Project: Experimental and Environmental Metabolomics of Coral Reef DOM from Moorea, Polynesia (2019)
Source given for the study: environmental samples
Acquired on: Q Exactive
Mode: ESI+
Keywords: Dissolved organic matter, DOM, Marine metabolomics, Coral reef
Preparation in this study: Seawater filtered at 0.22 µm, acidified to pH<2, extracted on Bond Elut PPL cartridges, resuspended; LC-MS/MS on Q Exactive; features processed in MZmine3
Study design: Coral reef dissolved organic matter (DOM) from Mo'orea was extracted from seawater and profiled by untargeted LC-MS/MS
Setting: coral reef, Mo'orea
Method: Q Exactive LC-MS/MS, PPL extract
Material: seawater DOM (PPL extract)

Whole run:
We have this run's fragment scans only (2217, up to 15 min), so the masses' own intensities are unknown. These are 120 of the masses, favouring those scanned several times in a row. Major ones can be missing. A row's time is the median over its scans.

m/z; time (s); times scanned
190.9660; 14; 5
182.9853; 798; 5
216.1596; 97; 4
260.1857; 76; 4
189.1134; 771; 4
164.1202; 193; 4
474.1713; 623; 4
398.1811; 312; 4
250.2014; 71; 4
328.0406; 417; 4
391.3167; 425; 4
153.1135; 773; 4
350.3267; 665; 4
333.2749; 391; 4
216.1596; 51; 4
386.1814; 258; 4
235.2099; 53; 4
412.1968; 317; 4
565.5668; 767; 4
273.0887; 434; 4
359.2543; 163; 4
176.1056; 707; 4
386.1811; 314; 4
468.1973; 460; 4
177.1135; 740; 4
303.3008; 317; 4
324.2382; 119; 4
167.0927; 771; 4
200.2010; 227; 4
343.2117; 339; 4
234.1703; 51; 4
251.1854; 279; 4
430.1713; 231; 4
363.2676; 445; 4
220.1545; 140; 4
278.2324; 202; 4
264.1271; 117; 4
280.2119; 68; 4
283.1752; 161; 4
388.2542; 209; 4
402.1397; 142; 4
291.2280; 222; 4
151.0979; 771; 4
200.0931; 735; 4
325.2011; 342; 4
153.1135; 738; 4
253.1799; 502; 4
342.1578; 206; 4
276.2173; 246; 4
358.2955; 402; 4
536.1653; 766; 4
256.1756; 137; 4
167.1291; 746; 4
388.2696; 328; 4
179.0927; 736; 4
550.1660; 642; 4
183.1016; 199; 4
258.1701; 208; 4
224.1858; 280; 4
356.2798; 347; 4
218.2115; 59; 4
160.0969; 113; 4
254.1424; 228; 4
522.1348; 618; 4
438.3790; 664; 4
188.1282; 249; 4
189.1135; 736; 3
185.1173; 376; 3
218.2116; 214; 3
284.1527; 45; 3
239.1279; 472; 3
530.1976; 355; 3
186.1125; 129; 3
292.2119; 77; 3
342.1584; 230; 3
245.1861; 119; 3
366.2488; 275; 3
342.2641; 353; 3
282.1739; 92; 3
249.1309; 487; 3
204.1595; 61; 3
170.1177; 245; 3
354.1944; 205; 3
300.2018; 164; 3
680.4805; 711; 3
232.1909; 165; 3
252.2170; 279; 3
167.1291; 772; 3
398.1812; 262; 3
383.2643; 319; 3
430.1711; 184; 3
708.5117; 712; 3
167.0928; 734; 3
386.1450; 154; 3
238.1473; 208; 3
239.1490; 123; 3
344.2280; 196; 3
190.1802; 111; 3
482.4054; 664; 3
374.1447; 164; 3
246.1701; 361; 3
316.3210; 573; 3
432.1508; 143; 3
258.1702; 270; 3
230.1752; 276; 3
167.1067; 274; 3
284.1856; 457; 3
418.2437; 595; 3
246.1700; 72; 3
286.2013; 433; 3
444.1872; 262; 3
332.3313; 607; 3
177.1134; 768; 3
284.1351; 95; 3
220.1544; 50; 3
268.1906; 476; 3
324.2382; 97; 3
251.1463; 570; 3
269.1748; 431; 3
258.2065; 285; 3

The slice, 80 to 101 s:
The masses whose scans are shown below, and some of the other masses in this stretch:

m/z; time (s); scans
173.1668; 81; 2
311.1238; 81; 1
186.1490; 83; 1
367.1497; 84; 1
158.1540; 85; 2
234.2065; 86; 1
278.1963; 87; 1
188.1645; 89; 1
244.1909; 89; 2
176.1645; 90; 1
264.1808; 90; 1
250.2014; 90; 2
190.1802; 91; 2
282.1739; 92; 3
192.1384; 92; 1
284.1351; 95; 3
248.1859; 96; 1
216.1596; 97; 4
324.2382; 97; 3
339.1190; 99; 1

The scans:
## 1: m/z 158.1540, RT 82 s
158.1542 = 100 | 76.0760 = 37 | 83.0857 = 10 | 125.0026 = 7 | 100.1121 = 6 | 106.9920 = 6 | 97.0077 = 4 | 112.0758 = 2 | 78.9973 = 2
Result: C9H20NO+; most likely C9H19NO as [M+H]+. No structure assigned.
Peak assignments:
76.0760 C3H10NO+ (loss of C6H10)
83.0857 C6H11+ (loss of C3H9NO)
100.1121 C6H14N+ (loss of C3H6O)
158.1542 C9H20NO+ (precursor)
Structure candidates for C9H19NO [M+H]+, most likely first:
5% 2-(cyclohexylamino)propan-1-ol, CC(CO)NC1CCCCC1
4% 1-(cyclohexylamino)propan-2-ol, CC(O)CNC1CCCCC1
4% 3-(cyclohexylamino)propan-1-ol, OCCCNC1CCCCC1
87% other

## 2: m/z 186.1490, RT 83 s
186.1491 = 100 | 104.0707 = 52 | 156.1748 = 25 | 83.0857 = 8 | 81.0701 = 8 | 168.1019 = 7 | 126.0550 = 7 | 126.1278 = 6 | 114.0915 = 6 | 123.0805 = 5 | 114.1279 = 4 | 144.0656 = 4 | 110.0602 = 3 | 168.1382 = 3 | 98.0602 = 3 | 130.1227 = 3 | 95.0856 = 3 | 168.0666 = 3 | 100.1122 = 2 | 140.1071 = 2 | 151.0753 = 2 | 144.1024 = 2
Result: C10H20NO2+; most likely C10H19NO2 as [M+H]+. No structure assigned.
Peak assignments:
81.0701 C6H9+
83.0857 C6H11+
95.0856 C7H11+ (loss of C3H9NO2)
98.0602 C5H8NO+ (loss of C5H12O)
100.1122 C6H14N+ (loss of C4H6O2)
104.0707 C4H10NO2+ (loss of C6H10)
114.0915 C6H12NO+ (loss of C4H8O)
114.1279 C7H16N+ (loss of C3H4O2)
123.0805 C8H11O+
126.1278 C8H16N+ (loss of C2H4O2)
130.1227 C7H16NO+ (loss of C3H4O)
140.1071 C8H14NO+ (loss of C2H6O)
144.1024 C7H14NO2+ (loss of C3H6)
168.1382 C10H18NO+ (loss of H2O)
186.1491 C10H20NO2+ (precursor)

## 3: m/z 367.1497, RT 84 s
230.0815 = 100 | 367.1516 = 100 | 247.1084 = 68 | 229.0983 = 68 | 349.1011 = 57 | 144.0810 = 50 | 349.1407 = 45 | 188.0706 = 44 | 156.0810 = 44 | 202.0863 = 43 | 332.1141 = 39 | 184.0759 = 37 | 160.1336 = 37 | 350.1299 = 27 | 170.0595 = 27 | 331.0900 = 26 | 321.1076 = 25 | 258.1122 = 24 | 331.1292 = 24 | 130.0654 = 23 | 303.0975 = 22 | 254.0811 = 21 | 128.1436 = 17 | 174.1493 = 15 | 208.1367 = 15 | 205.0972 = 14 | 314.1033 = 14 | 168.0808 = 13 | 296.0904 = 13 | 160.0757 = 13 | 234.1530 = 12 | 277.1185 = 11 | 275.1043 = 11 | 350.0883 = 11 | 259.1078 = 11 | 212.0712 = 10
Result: Precursor loses 2 H2O to 331.1292, C2H6O to 321.1076, C6H10O5 to 205.0972. Small ions: 174.1493 C9H20NO2+, 160.1336 C8H18NO2+, 156.0810 C11H10N+, 144.0810 C10H10N+, 130.0654 C9H8N+, 128.1436 C8H18N+. Possible markers: 130.0654 (indole methylene).

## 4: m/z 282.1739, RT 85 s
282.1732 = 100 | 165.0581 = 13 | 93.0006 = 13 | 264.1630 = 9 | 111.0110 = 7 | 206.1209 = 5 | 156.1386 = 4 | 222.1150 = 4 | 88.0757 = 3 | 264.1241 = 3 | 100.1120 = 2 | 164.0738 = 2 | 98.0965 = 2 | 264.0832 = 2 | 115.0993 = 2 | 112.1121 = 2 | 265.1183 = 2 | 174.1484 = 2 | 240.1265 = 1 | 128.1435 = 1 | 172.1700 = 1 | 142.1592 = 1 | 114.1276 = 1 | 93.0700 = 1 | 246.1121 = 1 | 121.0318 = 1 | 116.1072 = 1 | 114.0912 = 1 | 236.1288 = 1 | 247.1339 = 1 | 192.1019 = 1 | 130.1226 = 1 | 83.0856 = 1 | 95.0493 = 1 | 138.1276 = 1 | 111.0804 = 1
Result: Precursor loses H2O to 264.1630, C3H6 to 240.1265. Candidate ion formulas, none certain: C12H28NO4S+ 0.62. The first would be C12H27NO4S as [M+H]+. If C12H28NO4S+: fragment formulas: 264.1630 C12H26NO3S+, 240.1265 C9H22NO4S+, 222.1150 C9H20NO3S+, 206.1209 C9H20NO2S+, 174.1484 C9H20NO2+, 172.1700 C10H22NO+, 165.0581 C6H13O3S+, 164.0738 C6H14NO2S+, 156.1386 C9H18NO+, 142.1592 C9H20N+, 138.1276 C9H16N+, 130.1226 C7H16NO+, 128.1435 C8H18N+, 121.0318 C4H9O2S+, 116.1072 C6H14NO+, 114.1276 C7H16N+, 114.0912 C6H12NO+, 112.1121 C7H14N+, 111.0804 C7H11O+, 111.0110 C2H7O3S+, 100.1120 C6H14N+, 98.0965 C6H12N+, 95.0493 C6H7O+, 93.0700 C7H9+, 93.0006 C2H5O2S+, 88.0757 C4H10NO+, 83.0856 C6H11+.

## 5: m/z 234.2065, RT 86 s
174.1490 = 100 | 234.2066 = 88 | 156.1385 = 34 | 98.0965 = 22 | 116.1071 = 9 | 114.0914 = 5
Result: Ion formula C12H28NO3+; adduct and structure open. Class: Organooxygen compounds.
Peak assignments:
98.0965 C6H12N+
114.0914 C6H12NO+
116.1071 C6H14NO+
156.1385 C9H18NO+
174.1490 C9H20NO2+ (loss of C3H8O)
234.2066 C12H28NO3+ (precursor)

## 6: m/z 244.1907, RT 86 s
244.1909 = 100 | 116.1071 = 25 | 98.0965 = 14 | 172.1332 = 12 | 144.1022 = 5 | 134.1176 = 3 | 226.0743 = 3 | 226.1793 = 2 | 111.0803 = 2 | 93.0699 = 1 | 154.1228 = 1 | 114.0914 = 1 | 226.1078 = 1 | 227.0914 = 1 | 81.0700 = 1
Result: Ion formula C13H26NO3+; adduct and structure open.
Peak assignments:
81.0700 C6H9+
93.0699 C7H9+
98.0965 C6H12N+
111.0803 C7H11O+
114.0914 C6H12NO+
116.1071 C6H14NO+
134.1176 C6H16NO2+
144.1022 C7H14NO2+
154.1228 C9H16NO+ (loss of C4H10O2)
172.1332 C9H18NO2+ (loss of C4H8O)
226.1793 C13H24NO2+ (loss of H2O)
244.1909 C13H26NO3+ (precursor)

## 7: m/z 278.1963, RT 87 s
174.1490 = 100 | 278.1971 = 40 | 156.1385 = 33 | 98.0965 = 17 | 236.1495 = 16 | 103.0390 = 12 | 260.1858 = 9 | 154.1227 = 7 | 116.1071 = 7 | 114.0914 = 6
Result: Ion formula C13H28NO5+; adduct and structure open. Class: Carboxylic acids and derivatives.
Peak assignments:
98.0965 C6H12N+
103.0390 C4H7O3+
114.0914 C6H12NO+
116.1071 C6H14NO+
156.1385 C9H18NO+
174.1490 C9H20NO2+
236.1495 C10H22NO5+ (loss of C3H6)
260.1858 C13H26NO4+ (loss of H2O)
278.1971 C13H28NO5+ (precursor)

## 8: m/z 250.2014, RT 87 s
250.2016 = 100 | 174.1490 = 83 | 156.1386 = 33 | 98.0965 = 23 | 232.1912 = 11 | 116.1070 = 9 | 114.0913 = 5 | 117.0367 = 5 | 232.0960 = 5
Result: Ion formula C12H28NO4+; adduct and structure open. Class: Organooxygen compounds.
Peak assignments:
98.0965 C6H12N+
114.0913 C6H12NO+
116.1070 C6H14NO+
156.1386 C9H18NO+
174.1490 C9H20NO2+ (loss of C3H8O2)
232.1912 C12H26NO3+ (loss of H2O)
250.2016 C12H28NO4+ (precursor)

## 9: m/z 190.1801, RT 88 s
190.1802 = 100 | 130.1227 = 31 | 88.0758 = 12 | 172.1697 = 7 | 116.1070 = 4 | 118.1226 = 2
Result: C10H24NO2+; most likely C10H23NO2 as [M+H]+. No structure assigned.
Peak assignments:
88.0758 C4H10NO+
116.1070 C6H14NO+ (loss of C4H10O)
118.1226 C6H16NO+ (loss of C4H8O)
130.1227 C7H16NO+ (loss of C3H8O)
172.1697 C10H22NO+ (loss of H2O)
190.1802 C10H24NO2+ (precursor)

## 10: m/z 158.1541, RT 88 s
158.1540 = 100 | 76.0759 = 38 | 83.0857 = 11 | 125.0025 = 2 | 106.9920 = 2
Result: C9H20NO+; most likely C9H19NO as [M+H]+. No structure assigned.
Peak assignments:
76.0759 C3H10NO+ (loss of C6H10)
83.0857 C6H11+ (loss of C3H9NO)
158.1540 C9H20NO+ (precursor)
Structure candidates for C9H19NO [M+H]+, most likely first:
5% 2-(cyclohexylamino)propan-1-ol, CC(CO)NC1CCCCC1
4% 1-(cyclohexylamino)propan-2-ol, CC(O)CNC1CCCCC1
4% 3-(cyclohexylamino)propan-1-ol, OCCCNC1CCCCC1
87% other

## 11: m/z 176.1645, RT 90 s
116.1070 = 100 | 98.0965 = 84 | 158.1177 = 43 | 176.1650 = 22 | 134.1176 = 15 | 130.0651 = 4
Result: C9H22NO2+; most likely C9H21NO2 as [M+H]+. No structure assigned.
Peak assignments:
98.0965 C6H12N+
116.1070 C6H14NO+ (loss of C3H8O)
134.1176 C6H16NO2+ (loss of C3H6)
176.1650 C9H22NO2+ (precursor)

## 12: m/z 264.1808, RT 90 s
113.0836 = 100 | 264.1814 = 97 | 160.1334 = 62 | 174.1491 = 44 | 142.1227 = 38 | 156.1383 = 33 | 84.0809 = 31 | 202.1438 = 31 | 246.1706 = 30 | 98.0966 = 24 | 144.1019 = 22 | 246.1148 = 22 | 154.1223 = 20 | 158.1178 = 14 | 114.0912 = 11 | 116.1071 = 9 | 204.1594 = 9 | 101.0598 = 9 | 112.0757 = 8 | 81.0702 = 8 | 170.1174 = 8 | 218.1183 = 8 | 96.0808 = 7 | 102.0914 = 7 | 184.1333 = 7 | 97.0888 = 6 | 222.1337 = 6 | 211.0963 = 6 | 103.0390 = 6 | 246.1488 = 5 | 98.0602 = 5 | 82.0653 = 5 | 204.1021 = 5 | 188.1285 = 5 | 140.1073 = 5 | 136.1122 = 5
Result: Ion formula probably C12H26NO5+.
Peak assignments:
81.0702 C6H9+
82.0653 C5H8N+
84.0809 C5H10N+
96.0808 C6H10N+
98.0602 C5H8NO+
98.0966 C6H12N+
101.0598 C5H9O2+
102.0914 C5H12NO+
103.0390 C4H7O3+
112.0757 C6H10NO+
114.0912 C6H12NO+
116.1071 C6H14NO+
136.1122 C9H14N+
140.1073 C8H14NO+
142.1227 C8H16NO+
144.1019 C7H14NO2+
154.1223 C9H16NO+
156.1383 C9H18NO+
158.1178 C8H16NO2+
160.1334 C8H18NO2+
170.1174 C9H16NO2+
174.1491 C9H20NO2+ (loss of C3H6O3)
184.1333 C10H18NO2+
188.1285 C9H18NO3+ (loss of C3H8O2)
202.1438 C10H20NO3+ (loss of C2H6O2)
204.1594 C10H22NO3+ (loss of C2H4O2)
222.1337 C9H20NO5+ (loss of C3H6)
246.1706 C12H24NO4+ (loss of H2O)
264.1814 C12H26NO5+ (precursor)

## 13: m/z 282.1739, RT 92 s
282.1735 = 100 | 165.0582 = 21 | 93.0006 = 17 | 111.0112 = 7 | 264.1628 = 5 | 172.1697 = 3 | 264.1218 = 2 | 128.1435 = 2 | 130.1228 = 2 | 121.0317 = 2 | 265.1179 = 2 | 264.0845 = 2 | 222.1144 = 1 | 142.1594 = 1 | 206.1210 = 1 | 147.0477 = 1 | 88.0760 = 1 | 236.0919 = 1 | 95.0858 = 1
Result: Precursor loses H2O to 264.1628. Candidate ion formulas, none certain: C12H28NO4S+ 0.67. The first would be C12H27NO4S as [M+H]+. If C12H28NO4S+: fragments: 264.1628 C12H26NO3S+, 206.1210 C9H20NO2S+, 172.1697 C10H22NO+, 165.0582 C6H13O3S+, 147.0477 C6H11O2S+, 142.1594 C9H20N+, 130.1228 C7H16NO+, 128.1435 C8H18N+, 121.0317 C4H9O2S+, 111.0112 C2H7O3S+, 95.0858 C7H11+, 93.0006 C2H5O2S+, 88.0760 C4H10NO+.

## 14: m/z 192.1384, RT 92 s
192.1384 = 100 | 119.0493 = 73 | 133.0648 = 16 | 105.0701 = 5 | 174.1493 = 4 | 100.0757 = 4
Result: Ion formula C12H18NO+; adduct and structure open. Class: Benzene and substituted derivatives.
Peak assignments:
100.0757 C5H10NO+ (loss of C7H8)
105.0701 C8H9+ (loss of C4H9NO)
119.0493 C8H7O+ (loss of C4H11N)
133.0648 C9H9O+ (loss of C3H9N)
192.1384 C12H18NO+ (precursor)

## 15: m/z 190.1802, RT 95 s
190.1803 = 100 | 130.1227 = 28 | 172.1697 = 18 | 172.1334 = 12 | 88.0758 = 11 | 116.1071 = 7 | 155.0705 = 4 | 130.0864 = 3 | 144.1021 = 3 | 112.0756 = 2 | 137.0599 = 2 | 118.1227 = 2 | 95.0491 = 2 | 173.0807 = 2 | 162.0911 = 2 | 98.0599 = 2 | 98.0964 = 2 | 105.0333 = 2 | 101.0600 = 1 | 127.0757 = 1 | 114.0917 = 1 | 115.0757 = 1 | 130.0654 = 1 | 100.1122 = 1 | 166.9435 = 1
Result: C10H24NO2+; most likely C10H23NO2 as [M+H]+. No structure assigned.
Peak assignments:
88.0758 C4H10NO+
98.0964 C6H12N+
100.1122 C6H14N+ (loss of C4H10O2)
101.0600 C5H9O2+
116.1071 C6H14NO+ (loss of C4H10O)
118.1227 C6H16NO+ (loss of C4H8O)
130.1227 C7H16NO+ (loss of C3H8O)
172.1697 C10H22NO+ (loss of H2O)
190.1803 C10H24NO2+ (precursor)

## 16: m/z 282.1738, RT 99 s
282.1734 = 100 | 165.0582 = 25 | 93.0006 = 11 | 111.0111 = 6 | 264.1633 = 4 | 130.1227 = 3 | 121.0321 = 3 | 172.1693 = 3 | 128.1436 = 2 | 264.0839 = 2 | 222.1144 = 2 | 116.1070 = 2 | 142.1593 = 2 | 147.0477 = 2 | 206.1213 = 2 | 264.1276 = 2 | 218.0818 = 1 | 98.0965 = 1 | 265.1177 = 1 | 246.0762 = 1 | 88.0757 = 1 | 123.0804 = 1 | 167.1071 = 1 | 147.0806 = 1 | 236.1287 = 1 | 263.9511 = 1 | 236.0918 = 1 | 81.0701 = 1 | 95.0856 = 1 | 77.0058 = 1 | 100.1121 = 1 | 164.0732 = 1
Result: Precursor loses H2O to 264.1633. Candidate ion formulas, none certain: C12H28NO4S+ 0.70. The first would be C12H27NO4S as [M+H]+. If C12H28NO4S+: assigned ions: 264.1633 C12H26NO3S+, 206.1213 C9H20NO2S+, 172.1693 C10H22NO+, 167.1071 C10H15O2+, 165.0582 C6H13O3S+, 164.0732 C6H14NO2S+, 147.0806 C10H11O+, 147.0477 C6H11O2S+, 142.1593 C9H20N+, 130.1227 C7H16NO+, 128.1436 C8H18N+, 123.0804 C8H11O+, 121.0321 C4H9O2S+, 116.1070 C6H14NO+, 111.0111 C2H7O3S+, 100.1121 C6H14N+, 98.0965 C6H12N+, 95.0856 C7H11+, 93.0006 C2H5O2S+, 88.0757 C4H10NO+, 81.0701 C6H9+, 77.0058 C2H5OS+.

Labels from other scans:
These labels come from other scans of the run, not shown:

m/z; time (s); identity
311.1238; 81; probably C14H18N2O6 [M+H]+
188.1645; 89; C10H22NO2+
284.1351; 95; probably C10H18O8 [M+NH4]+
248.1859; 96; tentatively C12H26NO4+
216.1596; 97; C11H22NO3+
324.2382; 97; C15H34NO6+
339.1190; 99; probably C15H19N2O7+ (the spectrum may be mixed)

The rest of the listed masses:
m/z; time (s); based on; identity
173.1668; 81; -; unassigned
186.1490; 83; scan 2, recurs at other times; probably C10H19NO2 [M+H]+ (perhaps background, or a peak's tail)
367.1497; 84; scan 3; unassigned
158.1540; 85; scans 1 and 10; probably C9H19NO [M+H]+
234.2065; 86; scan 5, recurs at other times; C12H28NO3+ (perhaps background, or a peak's tail)
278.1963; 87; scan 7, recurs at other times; C13H28NO5+ (perhaps background, or a peak's tail)
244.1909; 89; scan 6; C13H26NO3+
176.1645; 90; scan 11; probably C9H21NO2 [M+H]+
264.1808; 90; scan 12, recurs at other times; tentatively C12H26NO5+ (perhaps background, or a peak's tail)
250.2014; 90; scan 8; C12H28NO4+
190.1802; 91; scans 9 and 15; probably C10H23NO2 [M+H]+
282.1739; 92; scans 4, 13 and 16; unassigned
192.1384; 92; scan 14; C12H18NO+